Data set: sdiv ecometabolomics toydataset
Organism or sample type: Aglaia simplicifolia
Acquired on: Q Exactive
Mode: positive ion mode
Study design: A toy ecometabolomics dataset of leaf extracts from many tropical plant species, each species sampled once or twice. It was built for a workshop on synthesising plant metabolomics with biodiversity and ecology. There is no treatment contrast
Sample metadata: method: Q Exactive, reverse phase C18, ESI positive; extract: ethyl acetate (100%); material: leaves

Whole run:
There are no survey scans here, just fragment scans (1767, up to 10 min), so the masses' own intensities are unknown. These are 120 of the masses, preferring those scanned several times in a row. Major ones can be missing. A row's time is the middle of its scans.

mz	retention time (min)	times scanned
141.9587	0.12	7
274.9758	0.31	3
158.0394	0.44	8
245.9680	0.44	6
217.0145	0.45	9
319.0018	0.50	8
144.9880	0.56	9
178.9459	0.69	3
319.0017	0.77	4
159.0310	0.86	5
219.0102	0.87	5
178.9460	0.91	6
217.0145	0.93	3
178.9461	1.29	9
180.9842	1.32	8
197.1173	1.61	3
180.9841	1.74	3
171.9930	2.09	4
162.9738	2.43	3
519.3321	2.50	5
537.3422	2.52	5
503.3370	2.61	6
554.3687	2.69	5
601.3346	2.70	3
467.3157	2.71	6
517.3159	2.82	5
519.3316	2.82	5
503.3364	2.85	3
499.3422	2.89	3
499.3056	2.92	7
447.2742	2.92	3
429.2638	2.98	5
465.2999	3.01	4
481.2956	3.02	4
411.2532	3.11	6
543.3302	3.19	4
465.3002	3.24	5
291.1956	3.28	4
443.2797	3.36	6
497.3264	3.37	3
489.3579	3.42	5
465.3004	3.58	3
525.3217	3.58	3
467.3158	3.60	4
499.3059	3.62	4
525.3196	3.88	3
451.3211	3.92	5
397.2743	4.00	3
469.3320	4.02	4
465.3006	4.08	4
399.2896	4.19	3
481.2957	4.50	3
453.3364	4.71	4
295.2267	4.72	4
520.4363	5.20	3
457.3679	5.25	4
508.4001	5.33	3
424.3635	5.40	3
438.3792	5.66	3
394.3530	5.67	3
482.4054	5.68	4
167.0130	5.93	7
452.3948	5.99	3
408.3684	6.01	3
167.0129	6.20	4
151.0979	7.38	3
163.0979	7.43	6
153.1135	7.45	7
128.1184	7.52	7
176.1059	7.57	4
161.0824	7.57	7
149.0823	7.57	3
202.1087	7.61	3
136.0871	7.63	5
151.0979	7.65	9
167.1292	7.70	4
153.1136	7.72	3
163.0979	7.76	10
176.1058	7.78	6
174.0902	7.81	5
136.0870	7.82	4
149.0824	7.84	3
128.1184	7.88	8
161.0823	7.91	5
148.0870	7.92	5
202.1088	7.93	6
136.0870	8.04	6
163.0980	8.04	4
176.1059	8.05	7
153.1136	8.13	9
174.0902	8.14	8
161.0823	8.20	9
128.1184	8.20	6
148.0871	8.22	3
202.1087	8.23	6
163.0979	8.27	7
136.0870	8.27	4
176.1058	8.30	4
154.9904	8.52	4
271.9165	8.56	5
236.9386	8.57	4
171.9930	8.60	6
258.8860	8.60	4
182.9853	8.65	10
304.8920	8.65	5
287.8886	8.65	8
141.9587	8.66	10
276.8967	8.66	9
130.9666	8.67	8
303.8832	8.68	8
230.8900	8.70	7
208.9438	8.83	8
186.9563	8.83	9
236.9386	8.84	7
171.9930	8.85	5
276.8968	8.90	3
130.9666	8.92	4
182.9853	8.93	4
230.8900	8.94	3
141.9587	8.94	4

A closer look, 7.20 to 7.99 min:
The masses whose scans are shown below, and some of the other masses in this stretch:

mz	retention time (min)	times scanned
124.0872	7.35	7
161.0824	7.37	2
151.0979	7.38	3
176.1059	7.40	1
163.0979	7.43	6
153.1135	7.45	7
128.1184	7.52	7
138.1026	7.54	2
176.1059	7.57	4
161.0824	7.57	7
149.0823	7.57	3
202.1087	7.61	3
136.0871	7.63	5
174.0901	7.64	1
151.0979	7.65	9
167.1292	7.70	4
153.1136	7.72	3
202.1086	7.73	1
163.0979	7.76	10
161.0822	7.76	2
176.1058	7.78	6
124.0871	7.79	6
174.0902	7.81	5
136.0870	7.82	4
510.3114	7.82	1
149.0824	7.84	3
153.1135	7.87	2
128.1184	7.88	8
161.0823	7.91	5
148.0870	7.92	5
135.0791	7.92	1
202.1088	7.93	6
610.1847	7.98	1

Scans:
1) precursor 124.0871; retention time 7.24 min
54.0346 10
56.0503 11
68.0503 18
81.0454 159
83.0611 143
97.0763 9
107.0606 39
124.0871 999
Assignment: Composition C6H10N3+; not identified further. (p = 1.00).
Annotated peaks: 54.0346 C3H4N+; 56.0503 C3H6N+; 68.0503 C4H6N+; 81.0454 C4H5N2+; 83.0611 C4H7N2+; 97.0763 C5H9N2+; 107.0606 C6H7N2+; 124.0871 precursor

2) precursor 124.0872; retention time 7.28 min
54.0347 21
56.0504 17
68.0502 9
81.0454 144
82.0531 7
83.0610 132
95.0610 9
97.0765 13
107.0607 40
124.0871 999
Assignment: Composition C6H10N3+; not identified further. (p = 1.00).
Annotated peaks: 54.0347 C3H4N+; 56.0504 C3H6N+; 68.0502 C4H6N+; 81.0454 C4H5N2+; 83.0610 C4H7N2+; 95.0610 C5H7N2+; 97.0765 C5H9N2+; 107.0607 C6H7N2+; 124.0871 precursor

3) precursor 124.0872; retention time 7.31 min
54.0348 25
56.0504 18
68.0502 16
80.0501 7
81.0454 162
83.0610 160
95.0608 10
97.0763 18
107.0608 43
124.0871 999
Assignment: Composition C6H10N3+; not identified further. (p = 1.00).
Annotated peaks: 54.0348 C3H4N+; 56.0504 C3H6N+; 68.0502 C4H6N+; 80.0501 C5H6N+; 81.0454 C4H5N2+; 83.0610 C4H7N2+; 95.0608 C5H7N2+; 97.0763 C5H9N2+; 107.0608 C6H7N2+; 124.0871 precursor

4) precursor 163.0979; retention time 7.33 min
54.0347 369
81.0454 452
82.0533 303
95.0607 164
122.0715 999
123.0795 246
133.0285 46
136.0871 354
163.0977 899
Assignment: Composition C8H11N4+; not identified further. (p = 1.00).
Annotated peaks: 54.0347 C3H4N+; 81.0454 C4H5N2+; 95.0607 C5H7N2+; 122.0715 C6H8N3+; 123.0795 C6H9N3+•; 136.0871 C7H10N3+; 163.0977 precursor

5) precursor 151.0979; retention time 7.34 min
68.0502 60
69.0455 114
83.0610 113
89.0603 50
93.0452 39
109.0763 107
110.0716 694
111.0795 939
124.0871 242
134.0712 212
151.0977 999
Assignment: Composition C7H11N4+; not identified further. (p = 0.99).
Annotated peaks: 68.0502 C4H6N+; 69.0455 C3H5N2+; 83.0610 C4H7N2+; 93.0452 C5H5N2+; 109.0763 C6H9N2+; 110.0716 C5H8N3+; 124.0871 C6H10N3+; 134.0712 C7H8N3+; 151.0977 precursor

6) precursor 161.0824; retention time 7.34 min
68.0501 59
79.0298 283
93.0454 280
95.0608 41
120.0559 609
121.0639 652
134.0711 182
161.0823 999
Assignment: Composition C8H9N4+; not identified further. (p = 1.00).
Annotated peaks: 68.0501 C4H6N+; 79.0298 C4H3N2+; 93.0454 C5H5N2+; 95.0608 C5H7N2+; 120.0559 C6H6N3+; 121.0639 C6H7N3+•; 134.0711 C7H8N3+; 161.0823 precursor

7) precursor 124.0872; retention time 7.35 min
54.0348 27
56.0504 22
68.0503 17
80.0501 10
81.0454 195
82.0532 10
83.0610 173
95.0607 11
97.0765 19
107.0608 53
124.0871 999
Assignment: Composition C6H10N3+; not identified further. (p = 1.00).
Annotated peaks: 54.0348 C3H4N+; 56.0504 C3H6N+; 68.0503 C4H6N+; 80.0501 C5H6N+; 81.0454 C4H5N2+; 83.0610 C4H7N2+; 95.0607 C5H7N2+; 97.0765 C5H9N2+; 107.0608 C6H7N2+; 124.0871 precursor

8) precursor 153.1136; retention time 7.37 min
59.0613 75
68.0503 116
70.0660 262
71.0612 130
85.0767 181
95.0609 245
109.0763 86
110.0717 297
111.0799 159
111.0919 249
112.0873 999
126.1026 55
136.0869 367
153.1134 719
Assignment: Composition C7H13N4+; not identified further. (p = 1.00).
Annotated peaks: 59.0613 C2H7N2+; 68.0503 C4H6N+; 70.0660 C4H8N+; 71.0612 C3H7N2+; 85.0767 C4H9N2+; 95.0609 C5H7N2+; 109.0763 C6H9N2+; 110.0717 C5H8N3+; 111.0919 C6H11N2+; 112.0873 C5H10N3+; 126.1026 C6H12N3+; 136.0869 C7H10N3+; 153.1134 precursor

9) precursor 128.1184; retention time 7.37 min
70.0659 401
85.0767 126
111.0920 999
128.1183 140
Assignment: Composition C6H14N3+; not identified further. (p = 1.00).
Annotated peaks: 70.0659 C4H8N+; 85.0767 C4H9N2+; 111.0920 C6H11N2+; 128.1183 precursor
Chance of each structure for C6H13N3 [M+H]+: (2-methyl-1,4,5,6-tetrahydropyrimidin-6-yl)methanamine, CC1=NCCC(CN)N1 0.13; 3-(3-aminopropylamino)propanenitrile, N#CCCNCCCN 0.06; none of these 0.81

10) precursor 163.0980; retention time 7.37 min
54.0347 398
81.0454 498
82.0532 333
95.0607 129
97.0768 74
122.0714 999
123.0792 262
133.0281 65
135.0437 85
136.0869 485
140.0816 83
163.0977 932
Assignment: Composition C8H11N4+; not identified further. (p = 1.00).
Annotated peaks: 54.0347 C3H4N+; 81.0454 C4H5N2+; 95.0607 C5H7N2+; 97.0768 C5H9N2+; 122.0714 C6H8N3+; 123.0792 C6H9N3+•; 136.0869 C7H10N3+; 163.0977 precursor

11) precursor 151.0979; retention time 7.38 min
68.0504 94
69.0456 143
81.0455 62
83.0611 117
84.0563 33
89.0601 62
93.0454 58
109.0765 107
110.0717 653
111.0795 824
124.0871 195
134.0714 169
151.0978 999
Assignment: Composition C7H11N4+; not identified further. (p = 0.99).
Annotated peaks: 68.0504 C4H6N+; 69.0456 C3H5N2+; 81.0455 C4H5N2+; 83.0611 C4H7N2+; 84.0563 C3H6N3+; 93.0454 C5H5N2+; 109.0765 C6H9N2+; 110.0717 C5H8N3+; 124.0871 C6H10N3+; 134.0714 C7H8N3+; 151.0978 precursor

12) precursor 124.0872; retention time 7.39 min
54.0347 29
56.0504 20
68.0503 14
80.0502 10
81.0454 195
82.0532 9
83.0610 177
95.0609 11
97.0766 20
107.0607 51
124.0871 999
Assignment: Composition C6H10N3+; not identified further. (p = 1.00).
Annotated peaks: 54.0347 C3H4N+; 56.0504 C3H6N+; 68.0503 C4H6N+; 80.0502 C5H6N+; 81.0454 C4H5N2+; 83.0610 C4H7N2+; 95.0609 C5H7N2+; 97.0766 C5H9N2+; 107.0607 C6H7N2+; 124.0871 precursor

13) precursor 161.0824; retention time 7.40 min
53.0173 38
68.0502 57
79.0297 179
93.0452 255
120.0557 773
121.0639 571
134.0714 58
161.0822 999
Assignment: Composition C8H9N4+; not identified further. (p = 1.00).
Annotated peaks: 68.0502 C4H6N+; 79.0297 C4H3N2+; 93.0452 C5H5N2+; 120.0557 C6H6N3+; 121.0639 C6H7N3+•; 134.0714 C7H8N3+; 161.0822 precursor

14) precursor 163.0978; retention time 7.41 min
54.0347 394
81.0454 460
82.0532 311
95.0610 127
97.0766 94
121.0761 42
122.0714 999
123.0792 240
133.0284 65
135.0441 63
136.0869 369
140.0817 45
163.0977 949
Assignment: Composition C8H11N4+; not identified further. (p = 1.00).
Annotated peaks: 54.0347 C3H4N+; 81.0454 C4H5N2+; 95.0610 C5H7N2+; 97.0766 C5H9N2+; 121.0761 C7H9N2+; 122.0714 C6H8N3+; 123.0792 C6H9N3+•; 136.0869 C7H10N3+; 163.0977 precursor

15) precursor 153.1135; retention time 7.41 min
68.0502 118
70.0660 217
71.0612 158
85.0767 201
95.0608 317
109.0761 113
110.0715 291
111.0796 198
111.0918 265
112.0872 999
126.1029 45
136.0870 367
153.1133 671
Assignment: Composition C7H13N4+; not identified further. (p = 1.00).
Annotated peaks: 68.0502 C4H6N+; 70.0660 C4H8N+; 71.0612 C3H7N2+; 85.0767 C4H9N2+; 95.0608 C5H7N2+; 109.0761 C6H9N2+; 110.0715 C5H8N3+; 111.0918 C6H11N2+; 112.0872 C5H10N3+; 126.1029 C6H12N3+; 136.0870 C7H10N3+; 153.1133 precursor

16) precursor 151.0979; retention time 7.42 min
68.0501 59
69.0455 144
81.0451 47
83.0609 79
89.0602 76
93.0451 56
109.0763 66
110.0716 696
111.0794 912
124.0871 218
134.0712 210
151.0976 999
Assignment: Composition C7H11N4+; not identified further. (p = 0.99).
Annotated peaks: 68.0501 C4H6N+; 69.0455 C3H5N2+; 81.0451 C4H5N2+; 83.0609 C4H7N2+; 93.0451 C5H5N2+; 109.0763 C6H9N2+; 110.0716 C5H8N3+; 124.0871 C6H10N3+; 134.0712 C7H8N3+; 151.0976 precursor

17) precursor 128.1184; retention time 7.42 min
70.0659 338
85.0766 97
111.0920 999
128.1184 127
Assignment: Composition C6H14N3+; not identified further. (p = 1.00).
Annotated peaks: 70.0659 C4H8N+; 85.0766 C4H9N2+; 111.0920 C6H11N2+; 128.1184 precursor
Chance of each structure for C6H13N3 [M+H]+: (2-methyl-1,4,5,6-tetrahydropyrimidin-6-yl)methanamine, CC1=NCCC(CN)N1 0.13; 3-(3-aminopropylamino)propanenitrile, N#CCCNCCCN 0.06; none of these 0.81

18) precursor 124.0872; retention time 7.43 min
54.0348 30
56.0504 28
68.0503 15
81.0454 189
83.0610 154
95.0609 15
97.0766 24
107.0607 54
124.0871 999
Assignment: Composition C6H10N3+; not identified further. (p = 1.00).
Annotated peaks: 54.0348 C3H4N+; 56.0504 C3H6N+; 68.0503 C4H6N+; 81.0454 C4H5N2+; 83.0610 C4H7N2+; 95.0609 C5H7N2+; 97.0766 C5H9N2+; 107.0607 C6H7N2+; 124.0871 precursor

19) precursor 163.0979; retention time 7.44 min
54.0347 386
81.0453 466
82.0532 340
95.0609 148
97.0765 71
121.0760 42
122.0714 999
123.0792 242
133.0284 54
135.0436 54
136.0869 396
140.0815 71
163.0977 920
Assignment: Composition C8H11N4+; not identified further. (p = 1.00).
Annotated peaks: 54.0347 C3H4N+; 81.0453 C4H5N2+; 95.0609 C5H7N2+; 97.0765 C5H9N2+; 121.0760 C7H9N2+; 122.0714 C6H8N3+; 123.0792 C6H9N3+•; 136.0869 C7H10N3+; 163.0977 precursor

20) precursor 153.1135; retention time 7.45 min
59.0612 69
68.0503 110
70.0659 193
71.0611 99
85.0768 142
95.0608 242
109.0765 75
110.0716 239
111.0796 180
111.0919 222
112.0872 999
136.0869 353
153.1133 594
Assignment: Composition C7H13N4+; not identified further. (p = 1.00).
Annotated peaks: 59.0612 C2H7N2+; 68.0503 C4H6N+; 70.0659 C4H8N+; 71.0611 C3H7N2+; 85.0768 C4H9N2+; 95.0608 C5H7N2+; 109.0765 C6H9N2+; 110.0716 C5H8N3+; 111.0919 C6H11N2+; 112.0872 C5H10N3+; 136.0869 C7H10N3+; 153.1133 precursor

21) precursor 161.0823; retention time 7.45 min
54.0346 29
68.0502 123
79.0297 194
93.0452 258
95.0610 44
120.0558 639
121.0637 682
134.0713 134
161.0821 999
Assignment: Composition C8H9N4+; not identified further. (p = 1.00).
Annotated peaks: 54.0346 C3H4N+; 68.0502 C4H6N+; 79.0297 C4H3N2+; 93.0452 C5H5N2+; 95.0610 C5H7N2+; 120.0558 C6H6N3+; 121.0637 C6H7N3+•; 134.0713 C7H8N3+; 161.0821 precursor

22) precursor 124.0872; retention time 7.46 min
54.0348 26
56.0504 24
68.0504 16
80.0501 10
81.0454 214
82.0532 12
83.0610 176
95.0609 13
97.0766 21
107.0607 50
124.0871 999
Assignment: Composition C6H10N3+; not identified further. (p = 1.00).
Annotated peaks: 54.0348 C3H4N+; 56.0504 C3H6N+; 68.0504 C4H6N+; 80.0501 C5H6N+; 81.0454 C4H5N2+; 83.0610 C4H7N2+; 95.0609 C5H7N2+; 97.0766 C5H9N2+; 107.0607 C6H7N2+; 124.0871 precursor

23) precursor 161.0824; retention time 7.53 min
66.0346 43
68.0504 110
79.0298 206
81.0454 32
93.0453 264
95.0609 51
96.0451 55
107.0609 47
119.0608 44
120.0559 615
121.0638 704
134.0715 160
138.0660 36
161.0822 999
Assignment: Composition C8H9N4+; not identified further. (p = 1.00).
Annotated peaks: 66.0346 C4H4N+; 68.0504 C4H6N+; 79.0298 C4H3N2+; 81.0454 C4H5N2+; 93.0453 C5H5N2+; 95.0609 C5H7N2+; 107.0609 C6H7N2+; 119.0608 C7H7N2+; 120.0559 C6H6N3+; 121.0638 C6H7N3+•; 134.0715 C7H8N3+; 161.0822 precursor

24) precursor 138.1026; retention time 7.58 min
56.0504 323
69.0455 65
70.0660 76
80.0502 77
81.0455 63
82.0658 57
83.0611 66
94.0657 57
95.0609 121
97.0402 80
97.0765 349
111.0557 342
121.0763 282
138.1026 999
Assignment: Composition C7H12N3+; not identified further. (p = 1.00).
Annotated peaks: 56.0504 C3H6N+; 69.0455 C3H5N2+; 70.0660 C4H8N+; 80.0502 C5H6N+; 81.0455 C4H5N2+; 82.0658 C5H8N+; 83.0611 C4H7N2+; 94.0657 C6H8N+; 95.0609 C5H7N2+; 97.0765 C5H9N2+; 121.0763 C7H9N2+; 138.1026 precursor

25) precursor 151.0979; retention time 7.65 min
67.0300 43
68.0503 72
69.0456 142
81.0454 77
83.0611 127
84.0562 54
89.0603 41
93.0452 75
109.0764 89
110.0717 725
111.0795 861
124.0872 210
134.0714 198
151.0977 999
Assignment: Composition C7H11N4+; not identified further. (p = 0.99).
Annotated peaks: 67.0300 C3H3N2+; 68.0503 C4H6N+; 69.0456 C3H5N2+; 81.0454 C4H5N2+; 83.0611 C4H7N2+; 84.0562 C3H6N3+; 93.0452 C5H5N2+; 109.0764 C6H9N2+; 110.0717 C5H8N3+; 124.0872 C6H10N3+; 134.0714 C7H8N3+; 151.0977 precursor

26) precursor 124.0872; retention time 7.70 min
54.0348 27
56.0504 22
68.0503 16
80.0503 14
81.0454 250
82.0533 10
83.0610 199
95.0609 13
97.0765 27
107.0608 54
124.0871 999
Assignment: Composition C6H10N3+; not identified further. (p = 1.00).
Annotated peaks: 54.0348 C3H4N+; 56.0504 C3H6N+; 68.0503 C4H6N+; 80.0503 C5H6N+; 81.0454 C4H5N2+; 83.0610 C4H7N2+; 95.0609 C5H7N2+; 97.0765 C5H9N2+; 107.0608 C6H7N2+; 124.0871 precursor

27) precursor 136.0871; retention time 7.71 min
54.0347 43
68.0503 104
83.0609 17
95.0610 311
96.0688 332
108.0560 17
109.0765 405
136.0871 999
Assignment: Composition C7H10N3+; not identified further. (p = 1.00).
Annotated peaks: 54.0347 C3H4N+; 68.0503 C4H6N+; 83.0609 C4H7N2+; 95.0610 C5H7N2+; 108.0560 C5H6N3+; 109.0765 C6H9N2+; 136.0871 precursor

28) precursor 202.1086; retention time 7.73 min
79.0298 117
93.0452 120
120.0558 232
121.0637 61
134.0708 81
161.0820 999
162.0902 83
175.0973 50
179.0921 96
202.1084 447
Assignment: Composition C10H12N5+; not identified further. (p = 0.99).
Annotated peaks: 79.0298 C4H3N2+; 93.0452 C5H5N2+; 120.0558 C6H6N3+; 134.0708 C7H8N3+; 161.0820 C8H9N4+; 202.1084 precursor

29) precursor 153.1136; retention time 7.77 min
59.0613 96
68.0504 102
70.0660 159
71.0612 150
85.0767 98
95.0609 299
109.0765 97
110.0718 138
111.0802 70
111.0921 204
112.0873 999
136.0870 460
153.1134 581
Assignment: Composition C7H13N4+; not identified further. (p = 1.00).
Annotated peaks: 59.0613 C2H7N2+; 68.0504 C4H6N+; 70.0660 C4H8N+; 71.0612 C3H7N2+; 85.0767 C4H9N2+; 95.0609 C5H7N2+; 109.0765 C6H9N2+; 110.0718 C5H8N3+; 111.0921 C6H11N2+; 112.0873 C5H10N3+; 136.0870 C7H10N3+; 153.1134 precursor

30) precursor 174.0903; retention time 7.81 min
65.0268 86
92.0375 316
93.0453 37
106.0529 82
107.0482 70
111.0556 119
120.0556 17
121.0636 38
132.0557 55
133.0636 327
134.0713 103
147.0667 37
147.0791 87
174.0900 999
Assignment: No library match. Formula: undetermined. Mass differences fit HCN to 147.0791. By mass alone: 134.0713 C7H8N3+, 132.0557 C7H6N3+, 120.0556 C6H6N3+.

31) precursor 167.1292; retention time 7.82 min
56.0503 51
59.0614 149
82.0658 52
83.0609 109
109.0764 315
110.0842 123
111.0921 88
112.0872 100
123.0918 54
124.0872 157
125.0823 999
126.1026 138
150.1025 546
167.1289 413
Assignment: Likely formula C8H14N4 ([M+H]+, ion C8H15N4+). (p = 0.87).
Annotated peaks: 56.0503 C3H6N+; 59.0614 C2H7N2+; 82.0658 C5H8N+; 83.0609 C4H7N2+; 109.0764 C6H9N2+; 111.0921 C6H11N2+; 112.0872 C5H10N3+; 123.0918 C7H11N2+; 124.0872 C6H10N3+; 125.0823 C5H9N4+; 126.1026 C6H12N3+; 150.1025 C8H12N3+; 167.1289 precursor

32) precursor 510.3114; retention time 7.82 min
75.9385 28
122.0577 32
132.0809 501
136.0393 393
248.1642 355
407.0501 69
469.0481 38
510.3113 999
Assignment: Likely Cyasorb, CCCCCCCCOc1ccc(-c2nc(-c3ccc(C)cc3C)nc(-c3ccc(C)cc3C)n2)c(O)c1 (C33H39N3O2, [M+H]+). (p = 0.81). Likely class: Phenol ethers.
Annotated peaks: 132.0809 C9H10N+; 136.0393 C7H6NO2+; 248.1642 C15H22NO2+; 510.3113 precursor
Chance of each structure for C33H39N3O2 [M+H]+: Cyasorb, CCCCCCCCOc1ccc(-c2nc(-c3ccc(C)cc3C)nc(-c3ccc(C)cc3C)n2)c(O)c1 0.81; CCCCC(CC)COc1ccc(-c2nc(-c3ccc(C)cc3C)nc(-c3ccc(C)cc3C)n2)c(O)c1 0.03; none of these 0.16

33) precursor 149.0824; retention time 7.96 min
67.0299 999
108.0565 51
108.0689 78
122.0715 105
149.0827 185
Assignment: Composition C7H9N4+; not identified further. (p = 1.00).
Annotated peaks: 67.0299 C3H3N2+; 108.0565 C5H6N3+; 122.0715 C6H8N3+; 149.0827 precursor

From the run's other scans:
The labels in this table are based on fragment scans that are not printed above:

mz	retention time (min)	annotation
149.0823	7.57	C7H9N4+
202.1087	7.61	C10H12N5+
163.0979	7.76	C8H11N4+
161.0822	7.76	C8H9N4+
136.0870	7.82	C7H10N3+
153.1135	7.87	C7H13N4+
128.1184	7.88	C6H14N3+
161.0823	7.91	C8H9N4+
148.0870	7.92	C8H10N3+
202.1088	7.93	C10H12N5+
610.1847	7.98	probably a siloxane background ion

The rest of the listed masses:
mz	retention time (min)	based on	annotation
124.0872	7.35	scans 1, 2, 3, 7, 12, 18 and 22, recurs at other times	C6H10N3+ (perhaps background, or a peak's tail)
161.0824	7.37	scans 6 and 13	C8H9N4+
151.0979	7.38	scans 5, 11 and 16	C7H11N4+
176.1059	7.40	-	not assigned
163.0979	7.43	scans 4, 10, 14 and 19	C8H11N4+
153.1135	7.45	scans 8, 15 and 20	C7H13N4+
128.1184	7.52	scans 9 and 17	C6H14N3+
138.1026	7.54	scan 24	C7H12N3+
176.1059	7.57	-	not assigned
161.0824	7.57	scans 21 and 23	C8H9N4+
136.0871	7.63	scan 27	C7H10N3+
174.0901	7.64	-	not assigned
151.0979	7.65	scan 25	C7H11N4+
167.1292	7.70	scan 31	probably C8H14N4 [M+H]+
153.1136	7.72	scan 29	C7H13N4+
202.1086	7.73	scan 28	C10H12N5+
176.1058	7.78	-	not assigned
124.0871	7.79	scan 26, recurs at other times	C6H10N3+ (perhaps background, or a peak's tail)
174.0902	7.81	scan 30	not assigned
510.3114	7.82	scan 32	likely Cyasorb, C33H39N3O2 [M+H]+, usually a lab contaminant
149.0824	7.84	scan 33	C7H9N4+
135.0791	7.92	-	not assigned